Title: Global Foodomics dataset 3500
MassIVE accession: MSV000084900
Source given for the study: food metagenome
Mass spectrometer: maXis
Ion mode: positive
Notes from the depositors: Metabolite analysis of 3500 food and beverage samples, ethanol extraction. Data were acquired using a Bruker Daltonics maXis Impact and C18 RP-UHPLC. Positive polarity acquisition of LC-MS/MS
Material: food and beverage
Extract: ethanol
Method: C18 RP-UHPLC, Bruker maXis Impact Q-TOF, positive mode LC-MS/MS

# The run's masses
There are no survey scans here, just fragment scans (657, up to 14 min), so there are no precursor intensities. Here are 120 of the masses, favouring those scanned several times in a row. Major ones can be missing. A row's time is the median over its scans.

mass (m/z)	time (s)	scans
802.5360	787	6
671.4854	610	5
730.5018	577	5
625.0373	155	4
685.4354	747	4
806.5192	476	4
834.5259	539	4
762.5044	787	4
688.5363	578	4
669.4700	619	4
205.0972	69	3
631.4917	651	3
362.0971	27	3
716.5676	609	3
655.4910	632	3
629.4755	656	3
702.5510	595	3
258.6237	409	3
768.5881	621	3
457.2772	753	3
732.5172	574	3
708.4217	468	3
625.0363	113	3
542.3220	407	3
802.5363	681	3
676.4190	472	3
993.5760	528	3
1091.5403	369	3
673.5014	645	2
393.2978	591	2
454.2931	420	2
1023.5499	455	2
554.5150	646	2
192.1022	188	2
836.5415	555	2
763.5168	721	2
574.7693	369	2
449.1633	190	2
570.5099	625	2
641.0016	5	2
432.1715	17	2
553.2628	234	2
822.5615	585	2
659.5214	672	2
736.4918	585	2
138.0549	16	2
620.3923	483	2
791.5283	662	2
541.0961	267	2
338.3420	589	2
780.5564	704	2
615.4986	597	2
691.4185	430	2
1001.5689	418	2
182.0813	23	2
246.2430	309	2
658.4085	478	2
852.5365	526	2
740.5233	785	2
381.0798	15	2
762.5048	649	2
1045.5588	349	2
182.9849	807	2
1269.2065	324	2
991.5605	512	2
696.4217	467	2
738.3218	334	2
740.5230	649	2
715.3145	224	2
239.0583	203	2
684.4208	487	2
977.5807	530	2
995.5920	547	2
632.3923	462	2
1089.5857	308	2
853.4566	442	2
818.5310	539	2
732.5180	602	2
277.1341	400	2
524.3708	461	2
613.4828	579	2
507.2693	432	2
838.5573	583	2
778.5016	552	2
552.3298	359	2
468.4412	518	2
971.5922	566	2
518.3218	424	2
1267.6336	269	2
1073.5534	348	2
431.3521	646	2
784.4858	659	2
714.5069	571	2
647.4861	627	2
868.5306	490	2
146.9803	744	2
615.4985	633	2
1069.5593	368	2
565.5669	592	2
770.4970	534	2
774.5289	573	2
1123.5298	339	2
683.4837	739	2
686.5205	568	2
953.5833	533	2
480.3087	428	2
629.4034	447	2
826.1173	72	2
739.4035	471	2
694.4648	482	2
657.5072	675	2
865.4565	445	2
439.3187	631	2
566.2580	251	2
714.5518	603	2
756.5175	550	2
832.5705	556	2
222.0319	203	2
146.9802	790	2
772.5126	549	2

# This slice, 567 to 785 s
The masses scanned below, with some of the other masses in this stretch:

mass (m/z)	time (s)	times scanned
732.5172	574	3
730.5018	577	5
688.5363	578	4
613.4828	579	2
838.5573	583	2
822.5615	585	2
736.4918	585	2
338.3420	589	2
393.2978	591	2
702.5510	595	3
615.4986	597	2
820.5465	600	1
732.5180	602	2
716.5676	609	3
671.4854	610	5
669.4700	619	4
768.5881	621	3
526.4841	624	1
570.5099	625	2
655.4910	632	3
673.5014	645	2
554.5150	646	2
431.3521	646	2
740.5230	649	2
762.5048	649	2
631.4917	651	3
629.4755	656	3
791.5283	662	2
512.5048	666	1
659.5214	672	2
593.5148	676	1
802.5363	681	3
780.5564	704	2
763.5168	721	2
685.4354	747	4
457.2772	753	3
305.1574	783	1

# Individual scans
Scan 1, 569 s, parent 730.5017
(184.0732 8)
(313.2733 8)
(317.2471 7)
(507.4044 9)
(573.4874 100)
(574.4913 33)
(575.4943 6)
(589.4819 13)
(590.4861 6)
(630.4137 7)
Composition C39H73NO9P+; not identified further. Class: Glycerophospholipids.
Peak assignments:
313.2733: C19H37O3+
317.2471: C21H33O2+
507.4044: C31H55O5+
573.4874: C37H65O4+
589.4819: C37H65O5+
630.4137: C33H61NO8P+

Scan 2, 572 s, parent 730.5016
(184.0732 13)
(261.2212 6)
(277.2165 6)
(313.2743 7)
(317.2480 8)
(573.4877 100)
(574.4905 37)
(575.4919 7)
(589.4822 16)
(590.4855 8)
Composition C39H73NO9P+; not identified further. Class: Glycerophospholipids.
Peak assignments:
261.2212: C18H29O+
277.2165: C18H29O2+
313.2743: C19H37O3+
317.2480: C21H33O2+
573.4877: C37H65O4+
589.4822: C37H65O5+

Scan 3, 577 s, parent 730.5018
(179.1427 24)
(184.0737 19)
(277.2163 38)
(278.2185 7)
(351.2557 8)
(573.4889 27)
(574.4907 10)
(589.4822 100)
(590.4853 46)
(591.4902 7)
Composition C39H73NO9P+; not identified further. Class: Glycerophospholipids.
Peak assignments:
179.1427: C12H19O+
277.2163: C18H29O2+
573.4889: C37H65O4+
589.4822: C37H65O5+

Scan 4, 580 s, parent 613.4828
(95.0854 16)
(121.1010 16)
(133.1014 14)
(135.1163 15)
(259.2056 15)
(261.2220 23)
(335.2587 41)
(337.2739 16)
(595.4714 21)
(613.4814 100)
C39H65O5+; most likely C39H64O5 as [M+H]+. No structure assigned. Class: Glycerolipids.
Peak assignments:
95.0854: C7H11+
121.1010: C9H13+
133.1014: C10H13+
135.1163: C10H15+
259.2056: C18H27O+
261.2220: C18H29O+
335.2587: C21H35O3+
337.2739: C21H37O3+
595.4714: C39H63O4+
613.4814: precursor

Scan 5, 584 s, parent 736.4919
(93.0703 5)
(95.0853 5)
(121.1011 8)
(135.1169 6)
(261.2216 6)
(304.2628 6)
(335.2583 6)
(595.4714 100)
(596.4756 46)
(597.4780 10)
Fragments are those of a phosphatidylethanolamine. Mass fits PE 36:6, C41H70NO8P, as [M+H]+. Sum composition; the individual chains are not resolved.
Peak assignments:
93.0703: C7H9+
95.0853: C7H11+
121.1011: C9H13+
135.1169: C10H15+
261.2216: C18H29O+
304.2628: C20H34NO+
335.2583: C21H35O3+
595.4714: C39H63O4+

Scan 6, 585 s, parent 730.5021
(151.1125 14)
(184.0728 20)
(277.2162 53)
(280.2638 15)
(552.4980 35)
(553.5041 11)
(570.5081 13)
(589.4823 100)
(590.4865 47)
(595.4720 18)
Composition C39H73NO9P+; not identified further. Class: Glycerophospholipids.
Peak assignments:
151.1125: C10H15O+
277.2162: C18H29O2+
280.2638: C18H34NO+
552.4980: C34H66NO4+
570.5081: C34H68NO5+
589.4823: C37H65O5+

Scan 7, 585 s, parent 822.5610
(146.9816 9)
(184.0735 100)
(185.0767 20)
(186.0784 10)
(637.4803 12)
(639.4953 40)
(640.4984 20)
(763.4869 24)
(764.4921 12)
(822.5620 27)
Tentatively the lipid PC 38:6;O (C46H80NO9P, [M+H]+).
Peak assignments:
639.4953: C34H72O8P+
822.5620: precursor

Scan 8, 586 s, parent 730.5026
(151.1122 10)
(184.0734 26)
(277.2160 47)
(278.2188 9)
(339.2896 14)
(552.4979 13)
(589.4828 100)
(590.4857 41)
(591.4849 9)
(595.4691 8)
Composition C39H73NO9P+; not identified further. Class: Glycerophospholipids.
Peak assignments:
151.1122: C10H15O+
277.2160: C18H29O2+
339.2896: C21H39O3+
552.4979: C34H66NO4+
589.4828: C37H65O5+
595.4691: C32H68O7P+

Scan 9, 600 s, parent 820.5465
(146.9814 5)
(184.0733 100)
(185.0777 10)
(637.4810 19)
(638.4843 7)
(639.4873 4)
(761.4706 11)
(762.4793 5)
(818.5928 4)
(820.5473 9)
Composition C44H80NNaO9P+; not identified further. Class: Glycerophospholipids.
Peak assignments:
146.9814: C2H5NaO4P+
761.4706: C41H71NaO9P+
820.5473: precursor

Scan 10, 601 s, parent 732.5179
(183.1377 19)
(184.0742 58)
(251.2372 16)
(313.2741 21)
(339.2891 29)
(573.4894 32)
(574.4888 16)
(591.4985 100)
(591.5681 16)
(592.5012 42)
Composition C39H75NO9P+; not identified further. Class: Glycerophospholipids.
Peak assignments:
183.1377: C11H19O2+
251.2372: C17H31O+
313.2741: C19H37O3+
339.2891: C21H39O3+
573.4894: C37H65O4+
591.4985: C37H67O5+

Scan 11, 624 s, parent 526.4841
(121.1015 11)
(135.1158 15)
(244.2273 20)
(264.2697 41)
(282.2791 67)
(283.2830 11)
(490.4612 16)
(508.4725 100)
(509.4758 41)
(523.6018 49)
Composition C32H64NO4+; not identified further. Class: Sphingolipids.
Peak assignments:
121.1015: C9H13+
244.2273: C14H30NO2+
282.2791: C18H36NO+
490.4612: C32H60NO2+
508.4725: C32H62NO3+

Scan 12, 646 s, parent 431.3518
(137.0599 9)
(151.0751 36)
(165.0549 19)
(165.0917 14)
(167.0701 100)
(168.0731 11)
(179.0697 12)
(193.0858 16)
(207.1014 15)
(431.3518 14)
Tentative composition C28H47O3+.
Peak assignments:
137.0599: C8H9O2+
151.0751: C9H11O2+
165.0549: C9H9O3+
165.0917: C10H13O2+
167.0701: C9H11O3+
179.0697: C10H11O3+
193.0858: C11H13O3+
207.1014: C12H15O3+
431.3518: precursor

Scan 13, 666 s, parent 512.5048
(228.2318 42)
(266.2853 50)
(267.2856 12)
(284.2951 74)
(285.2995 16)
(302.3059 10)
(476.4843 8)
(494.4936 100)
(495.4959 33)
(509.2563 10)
Level 3: C32H65NO3 | [M+H]+ | Cer 32:0;O2 or isomer. Only the total of carbons and double bonds is known.
Peak assignments:
228.2318: C14H30NO+
266.2853: C18H36N+
284.2951: C18H38NO+
302.3059: C18H40NO2+
476.4843: C32H62NO+
494.4936: C32H64NO2+

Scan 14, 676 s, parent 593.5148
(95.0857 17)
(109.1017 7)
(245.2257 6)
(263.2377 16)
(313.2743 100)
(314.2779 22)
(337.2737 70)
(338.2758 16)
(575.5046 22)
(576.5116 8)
Tentative composition C37H69O5+.
Peak assignments:
95.0857: C7H11+
109.1017: C8H13+
245.2257: C18H29+
263.2377: C18H31O+
313.2743: C19H37O3+
337.2737: C21H37O3+
575.5046: C37H67O4+

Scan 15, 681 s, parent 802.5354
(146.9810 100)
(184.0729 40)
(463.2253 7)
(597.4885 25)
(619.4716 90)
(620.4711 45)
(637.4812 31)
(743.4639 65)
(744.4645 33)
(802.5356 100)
Probably PC 36:5, C44H78NO8P, as [M+Na]+. This scan alone may not settle the call.
Peak assignments:
146.9810: C2H5NaO4P+
463.2253: C25H36O6P+
597.4885: C39H65O4+
743.4639: C41H69NaO8P+
802.5356: precursor

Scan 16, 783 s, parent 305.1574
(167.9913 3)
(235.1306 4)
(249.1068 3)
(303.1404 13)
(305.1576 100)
Tentative composition C16H19F2N4+.

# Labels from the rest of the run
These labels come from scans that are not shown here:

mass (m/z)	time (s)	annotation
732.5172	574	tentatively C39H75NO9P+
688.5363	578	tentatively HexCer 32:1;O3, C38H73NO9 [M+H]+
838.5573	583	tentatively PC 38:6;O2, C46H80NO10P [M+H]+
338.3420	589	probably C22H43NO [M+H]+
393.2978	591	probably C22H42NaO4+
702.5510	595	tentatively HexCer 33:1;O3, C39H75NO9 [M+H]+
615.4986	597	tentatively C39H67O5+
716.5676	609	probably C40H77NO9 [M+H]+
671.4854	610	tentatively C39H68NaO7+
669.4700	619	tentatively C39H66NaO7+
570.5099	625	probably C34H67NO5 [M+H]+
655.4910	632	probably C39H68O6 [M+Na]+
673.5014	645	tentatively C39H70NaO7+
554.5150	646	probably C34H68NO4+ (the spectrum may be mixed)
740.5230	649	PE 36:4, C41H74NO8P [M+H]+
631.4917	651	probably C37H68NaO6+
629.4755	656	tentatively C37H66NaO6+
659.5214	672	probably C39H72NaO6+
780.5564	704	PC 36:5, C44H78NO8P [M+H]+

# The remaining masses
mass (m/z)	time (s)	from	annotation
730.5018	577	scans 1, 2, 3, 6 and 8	C39H73NO9P+
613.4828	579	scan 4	probably C39H64O5 [M+H]+
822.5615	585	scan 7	tentatively PC 38:6;O, C46H80NO9P [M+H]+
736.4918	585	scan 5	PE 36:6, C41H70NO8P [M+H]+
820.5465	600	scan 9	C44H80NNaO9P+
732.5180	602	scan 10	C39H75NO9P+
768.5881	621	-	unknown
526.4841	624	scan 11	C32H64NO4+
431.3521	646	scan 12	tentatively C28H47O3+
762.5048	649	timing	probably [M+Na]+ of the molecule that gives 740.5230 (PE 36:4)
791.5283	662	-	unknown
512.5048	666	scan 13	tentatively Cer 32:0;O2 or an isomer, C32H65NO3 [M+H]+
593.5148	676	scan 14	tentatively C37H69O5+
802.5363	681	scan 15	likely PC 36:5, C44H78NO8P [M+Na]+
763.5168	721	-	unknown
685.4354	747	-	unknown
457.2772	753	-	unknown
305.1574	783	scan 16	tentatively C16H19F2N4+

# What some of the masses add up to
- At 649 s, 2 masses probably come from one molecule, PE 36:4 (C41H74NO8P): 740.5230 [M+H]+ and 762.5048 [M+Na]+.